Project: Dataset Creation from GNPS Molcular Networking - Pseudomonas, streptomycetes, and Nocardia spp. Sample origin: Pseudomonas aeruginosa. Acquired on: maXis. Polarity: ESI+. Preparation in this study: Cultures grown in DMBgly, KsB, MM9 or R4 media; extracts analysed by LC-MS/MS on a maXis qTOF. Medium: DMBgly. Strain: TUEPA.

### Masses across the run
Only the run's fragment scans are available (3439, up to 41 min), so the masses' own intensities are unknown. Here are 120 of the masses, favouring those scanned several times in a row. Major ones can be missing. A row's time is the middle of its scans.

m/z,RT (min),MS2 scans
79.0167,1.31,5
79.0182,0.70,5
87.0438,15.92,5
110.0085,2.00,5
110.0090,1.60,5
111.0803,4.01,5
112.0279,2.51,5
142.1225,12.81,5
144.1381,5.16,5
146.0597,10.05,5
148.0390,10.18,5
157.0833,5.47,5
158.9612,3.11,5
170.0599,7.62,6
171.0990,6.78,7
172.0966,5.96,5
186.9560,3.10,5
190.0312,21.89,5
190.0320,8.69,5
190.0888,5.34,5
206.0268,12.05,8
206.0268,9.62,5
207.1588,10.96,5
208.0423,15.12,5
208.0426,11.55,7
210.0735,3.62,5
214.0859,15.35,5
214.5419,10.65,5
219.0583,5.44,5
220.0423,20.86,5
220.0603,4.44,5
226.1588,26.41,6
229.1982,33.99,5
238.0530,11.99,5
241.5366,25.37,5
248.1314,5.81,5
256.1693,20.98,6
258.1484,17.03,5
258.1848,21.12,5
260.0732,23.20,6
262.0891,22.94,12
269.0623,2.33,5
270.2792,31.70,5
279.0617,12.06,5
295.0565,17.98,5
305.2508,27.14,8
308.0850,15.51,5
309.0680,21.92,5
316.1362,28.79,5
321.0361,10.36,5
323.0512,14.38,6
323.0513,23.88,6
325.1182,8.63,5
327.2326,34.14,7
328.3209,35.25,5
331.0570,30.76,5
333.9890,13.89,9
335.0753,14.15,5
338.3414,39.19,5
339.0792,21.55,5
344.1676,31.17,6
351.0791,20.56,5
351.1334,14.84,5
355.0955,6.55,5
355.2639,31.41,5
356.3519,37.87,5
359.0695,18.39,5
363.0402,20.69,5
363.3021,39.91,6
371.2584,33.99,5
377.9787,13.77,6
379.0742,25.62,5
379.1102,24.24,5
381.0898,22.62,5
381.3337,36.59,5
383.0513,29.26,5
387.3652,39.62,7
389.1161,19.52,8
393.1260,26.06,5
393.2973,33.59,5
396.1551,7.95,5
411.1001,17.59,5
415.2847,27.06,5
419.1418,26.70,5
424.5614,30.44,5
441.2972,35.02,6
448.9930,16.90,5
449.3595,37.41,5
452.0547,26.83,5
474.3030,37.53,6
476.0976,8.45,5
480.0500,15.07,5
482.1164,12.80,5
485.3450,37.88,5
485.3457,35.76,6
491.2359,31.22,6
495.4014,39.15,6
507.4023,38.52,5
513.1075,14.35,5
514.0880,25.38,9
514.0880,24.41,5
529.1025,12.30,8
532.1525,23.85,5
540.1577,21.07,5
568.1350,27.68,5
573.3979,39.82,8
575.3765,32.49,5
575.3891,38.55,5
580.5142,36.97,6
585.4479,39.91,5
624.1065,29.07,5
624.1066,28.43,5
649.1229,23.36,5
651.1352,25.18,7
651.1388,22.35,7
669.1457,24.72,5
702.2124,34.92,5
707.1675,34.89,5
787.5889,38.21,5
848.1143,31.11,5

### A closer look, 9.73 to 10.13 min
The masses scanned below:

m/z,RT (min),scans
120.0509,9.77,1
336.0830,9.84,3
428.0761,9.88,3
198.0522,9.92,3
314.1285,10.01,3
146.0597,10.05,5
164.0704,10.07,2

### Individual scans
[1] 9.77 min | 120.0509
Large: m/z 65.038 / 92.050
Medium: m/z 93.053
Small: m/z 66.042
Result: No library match. Formula: undetermined.

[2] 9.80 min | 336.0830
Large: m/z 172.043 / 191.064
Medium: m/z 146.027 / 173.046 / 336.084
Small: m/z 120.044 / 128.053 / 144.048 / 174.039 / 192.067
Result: Ion formula probably C15H18N3O2S2+.
Fragment ions: 336.084 precursor; 191.064 C10H11N2S+ (C5H7NO2S lost); 172.043 C7H10NO2S+ (C8H8N2S lost); 146.027 C5H8NO2S+ (C10H10N2S lost); 128.053 C6H10NS+

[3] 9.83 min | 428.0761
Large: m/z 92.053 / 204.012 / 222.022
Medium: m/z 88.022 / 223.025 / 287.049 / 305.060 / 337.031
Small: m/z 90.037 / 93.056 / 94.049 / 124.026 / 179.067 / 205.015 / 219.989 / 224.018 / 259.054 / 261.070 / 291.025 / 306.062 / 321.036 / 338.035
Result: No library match. Formula candidates: C16H18N3O9S+ 0.08.

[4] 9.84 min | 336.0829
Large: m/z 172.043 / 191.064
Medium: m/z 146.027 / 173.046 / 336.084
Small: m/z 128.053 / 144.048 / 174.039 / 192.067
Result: Ion formula probably C15H18N3O2S2+.
Fragment ions: 336.084 precursor; 191.064 C10H11N2S+ (C5H7NO2S lost); 172.043 C7H10NO2S+ (C8H8N2S lost); 146.027 C5H8NO2S+ (C10H10N2S lost); 128.053 C6H10NS+

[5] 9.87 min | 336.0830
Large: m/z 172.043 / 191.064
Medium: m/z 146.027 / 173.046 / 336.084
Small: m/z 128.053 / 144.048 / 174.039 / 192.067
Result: Ion formula probably C15H18N3O2S2+.
Fragment ions: 336.084 precursor; 191.064 C10H11N2S+ (C5H7NO2S lost); 172.043 C7H10NO2S+ (C8H8N2S lost); 146.027 C5H8NO2S+ (C10H10N2S lost); 128.053 C6H10NS+

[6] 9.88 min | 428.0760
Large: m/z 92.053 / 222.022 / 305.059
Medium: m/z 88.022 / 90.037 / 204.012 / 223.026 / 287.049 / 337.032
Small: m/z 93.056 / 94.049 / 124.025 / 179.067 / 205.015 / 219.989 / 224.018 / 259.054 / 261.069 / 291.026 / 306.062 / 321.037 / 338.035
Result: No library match. Formula candidates: C16H18N3O9S+ 0.12.

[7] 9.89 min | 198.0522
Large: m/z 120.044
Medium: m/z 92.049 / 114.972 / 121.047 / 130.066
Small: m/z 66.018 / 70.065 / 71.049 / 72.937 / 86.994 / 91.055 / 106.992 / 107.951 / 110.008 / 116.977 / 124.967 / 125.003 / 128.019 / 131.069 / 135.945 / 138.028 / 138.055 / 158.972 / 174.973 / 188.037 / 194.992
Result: C10H9NNaO2+; most likely C10H9NO2 as [M+Na]+. No structure assigned. This scan alone may not settle the call.
Fragment ions: 138.055 C7H8NO2+ (C3HNa lost); 130.066 C9H8N+ (CHNaO2 lost); 120.044 C7H6NO+ (C3H3NaO lost); 92.049 C6H6N+ (C4H3NaO2 lost); 91.055 C7H7+ (C3H2NNaO2 lost); 71.049 C4H7O+ (C6H2NNaO lost)

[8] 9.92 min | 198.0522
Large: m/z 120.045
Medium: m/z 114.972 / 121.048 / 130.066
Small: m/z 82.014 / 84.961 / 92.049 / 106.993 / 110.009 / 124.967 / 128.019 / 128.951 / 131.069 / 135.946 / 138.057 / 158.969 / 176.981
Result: C10H9NNaO2+; most likely C10H9NO2 as [M+Na]+. No structure assigned. This scan alone may not settle the call.
Fragment ions: 130.066 C9H8N+ (CHNaO2 lost); 120.045 C7H6NO+ (C3H3NaO lost); 92.049 C6H6N+ (C4H3NaO2 lost)

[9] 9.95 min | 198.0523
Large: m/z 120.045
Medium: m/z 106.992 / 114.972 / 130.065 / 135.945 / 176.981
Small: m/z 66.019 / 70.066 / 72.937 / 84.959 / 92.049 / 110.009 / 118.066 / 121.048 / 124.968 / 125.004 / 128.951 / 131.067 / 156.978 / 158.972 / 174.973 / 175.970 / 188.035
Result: C10H9NNaO2+; most likely C10H9NO2 as [M+Na]+. No structure assigned. This scan alone may not settle the call.
Fragment ions: 130.065 C9H8N+ (CHNaO2 lost); 120.045 C7H6NO+ (C3H3NaO lost); 92.049 C6H6N+ (C4H3NaO2 lost)

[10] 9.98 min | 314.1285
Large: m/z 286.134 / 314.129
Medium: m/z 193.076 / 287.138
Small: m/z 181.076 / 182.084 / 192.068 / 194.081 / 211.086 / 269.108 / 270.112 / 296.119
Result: C20H16N3O+; most likely C20H15N3O as [M+H]+. No structure assigned.
Chance of each structure for C20H15N3O [M+H]+: 15% O=CNc1ccccc1C1=Nc2ccccc2Nc2ccccc21 (in silico); 85% not listed
Fragment ions: 314.129 precursor; 296.119 C20H14N3+ (H2O lost); 286.134 C19H16N3+ (CO lost); 269.108 C19H13N2+ (CH3NO lost); 211.086 C13H11N2O+ (C7H5N lost); 193.076 C13H9N2+ (C7H7NO lost); 181.076 C12H9N2+ (C8H7NO lost)

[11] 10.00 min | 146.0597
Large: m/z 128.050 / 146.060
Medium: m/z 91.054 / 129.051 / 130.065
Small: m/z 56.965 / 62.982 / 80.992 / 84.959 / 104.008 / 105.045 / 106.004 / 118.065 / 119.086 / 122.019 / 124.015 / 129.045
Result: The ion is C9H8NO+.
Fragment ions: 146.060 precursor; 128.050 C9H6N+ (H2O lost); 91.054 C7H7+ (C2HNO lost)

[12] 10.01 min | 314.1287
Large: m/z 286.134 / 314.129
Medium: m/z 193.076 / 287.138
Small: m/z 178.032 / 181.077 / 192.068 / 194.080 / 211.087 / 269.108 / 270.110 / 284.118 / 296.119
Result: C20H16N3O+; most likely C20H15N3O as [M+H]+. No structure assigned.
Chance of each structure for C20H15N3O [M+H]+: 15% O=CNc1ccccc1C1=Nc2ccccc2Nc2ccccc21 (in silico); 85% not listed
Fragment ions: 314.129 precursor; 296.119 C20H14N3+ (H2O lost); 286.134 C19H16N3+ (CO lost); 284.118 C19H14N3+ (CH2O lost); 269.108 C19H13N2+ (CH3NO lost); 211.087 C13H11N2O+ (C7H5N lost); 193.076 C13H9N2+ (C7H7NO lost)

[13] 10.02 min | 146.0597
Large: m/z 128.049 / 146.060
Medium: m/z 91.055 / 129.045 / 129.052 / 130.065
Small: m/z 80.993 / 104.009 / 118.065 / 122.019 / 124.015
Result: The ion is C9H8NO+. This scan alone may not settle the call.
Fragment ions: 146.060 precursor; 128.049 C9H6N+ (H2O lost); 91.055 C7H7+ (C2HNO lost)

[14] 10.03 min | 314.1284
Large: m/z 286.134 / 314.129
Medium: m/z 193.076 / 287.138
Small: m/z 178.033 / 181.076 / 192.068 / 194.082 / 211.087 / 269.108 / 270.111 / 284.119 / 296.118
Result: C20H16N3O+; most likely C20H15N3O as [M+H]+. No structure assigned.
Chance of each structure for C20H15N3O [M+H]+: 15% O=CNc1ccccc1C1=Nc2ccccc2Nc2ccccc21 (in silico); 85% not listed
Fragment ions: 314.129 precursor; 296.118 C20H14N3+ (H2O lost); 286.134 C19H16N3+ (CO lost); 284.119 C19H14N3+ (CH2O lost); 269.108 C19H13N2+ (CH3NO lost); 211.087 C13H11N2O+ (C7H5N lost); 193.076 C13H9N2+ (C7H7NO lost)

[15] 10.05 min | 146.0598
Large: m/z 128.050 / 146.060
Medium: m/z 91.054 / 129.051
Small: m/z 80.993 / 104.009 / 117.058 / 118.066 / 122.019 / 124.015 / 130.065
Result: The ion is C9H8NO+. Likely class: Isoquinolines and derivatives.
Fragment ions: 146.060 precursor; 128.050 C9H6N+ (H2O lost); 118.066 C8H8N+ (CO lost); 91.054 C7H7+ (C2HNO lost)

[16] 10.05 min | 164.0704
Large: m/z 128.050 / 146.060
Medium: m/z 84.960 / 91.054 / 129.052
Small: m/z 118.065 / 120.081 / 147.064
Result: C9H10NO2+; most likely C9H9NO2 as [M+H]+. No structure assigned.
Chance of each structure for C9H9NO2 [M+H]+: 19% 3-hydroxy-3-methyloxindole, CC1(O)C(=O)Nc2ccccc21; 5% 2,3-dihydroindole-1-carboxylic acid, O=C(O)N1CCc2ccccc21; 4% 4-methyl-1,4-dihydro-3,1-benzoxazin-2-one, CC1OC(=O)Nc2ccccc21; 72% not listed
Fragment ions: 146.060 C9H8NO+ (H2O lost); 128.050 C9H6N+ (2 H2O lost); 118.065 C8H8N+ (CH2O2 lost); 91.054 C7H7+ (C2H3NO2 lost)

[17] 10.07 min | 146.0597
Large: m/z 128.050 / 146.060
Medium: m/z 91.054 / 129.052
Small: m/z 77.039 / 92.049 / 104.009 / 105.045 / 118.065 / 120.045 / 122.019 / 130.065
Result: Elutes with scan 16, and together they fit one molecule, C9H9NO2, as [M+H]+ there and [M+H-H2O]+ here. So this ion is probably C9H8NO+.
Fragment ions: 146.060 precursor; 128.050 C9H6N+ (H2O lost); 118.065 C8H8N+ (CO lost); 91.054 C7H7+ (C2HNO lost)

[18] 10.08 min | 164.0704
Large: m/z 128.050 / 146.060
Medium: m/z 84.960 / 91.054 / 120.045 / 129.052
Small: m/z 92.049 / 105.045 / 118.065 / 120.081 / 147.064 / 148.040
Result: C9H10NO2+; most likely C9H9NO2 as [M+H]+. No structure assigned.
Chance of each structure for C9H9NO2 [M+H]+: 19% 3-hydroxy-3-methyloxindole, CC1(O)C(=O)Nc2ccccc21; 5% 2,3-dihydroindole-1-carboxylic acid, O=C(O)N1CCc2ccccc21; 4% 4-methyl-1,4-dihydro-3,1-benzoxazin-2-one, CC1OC(=O)Nc2ccccc21; 72% not listed
Fragment ions: 148.040 C8H6NO2+ (CH4 lost); 146.060 C9H8NO+ (H2O lost); 128.050 C9H6N+ (2 H2O lost); 120.045 C7H6NO+ (C2H4O lost); 118.065 C8H8N+ (CH2O2 lost); 92.049 C6H6N+ (C3H4O2 lost); 91.054 C7H7+ (C2H3NO2 lost)

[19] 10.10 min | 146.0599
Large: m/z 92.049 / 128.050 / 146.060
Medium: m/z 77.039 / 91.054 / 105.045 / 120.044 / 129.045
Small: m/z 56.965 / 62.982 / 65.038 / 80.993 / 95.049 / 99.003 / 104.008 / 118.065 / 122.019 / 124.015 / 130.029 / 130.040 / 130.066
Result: Comes out with scan 16, and the two masses fit one molecule, C9H9NO2, as [M+H]+ there and [M+H-H2O]+ here. That would make the ion C9H8NO+.
Fragment ions: 146.060 precursor; 128.050 C9H6N+ (H2O lost); 120.044 C7H6NO+ (C2H2 lost); 118.065 C8H8N+ (CO lost); 92.049 C6H6N+ (C3H2O lost); 91.054 C7H7+ (C2HNO lost); 77.039 C6H5+ (C3H3NO lost); 65.038 C5H5+ (C4H3NO lost)

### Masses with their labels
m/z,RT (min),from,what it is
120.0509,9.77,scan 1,not assigned
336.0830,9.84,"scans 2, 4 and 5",tentatively C15H18N3O2S2+
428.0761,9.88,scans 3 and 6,not assigned
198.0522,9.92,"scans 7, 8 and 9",probably C10H9NO2 [M+Na]+
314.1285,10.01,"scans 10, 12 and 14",probably C20H15N3O [M+H]+
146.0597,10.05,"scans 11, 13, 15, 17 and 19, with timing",probably [M+H-H2O]+ of the molecule that gives 164.0704 (C9H9NO2)
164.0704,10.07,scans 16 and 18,probably C9H9NO2 [M+H]+

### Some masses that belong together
- At 10.07 min, 2 masses probably come from one molecule, C9H9NO2: 164.0704 [M+H]+ and 146.0597 [M+H-H2O]+.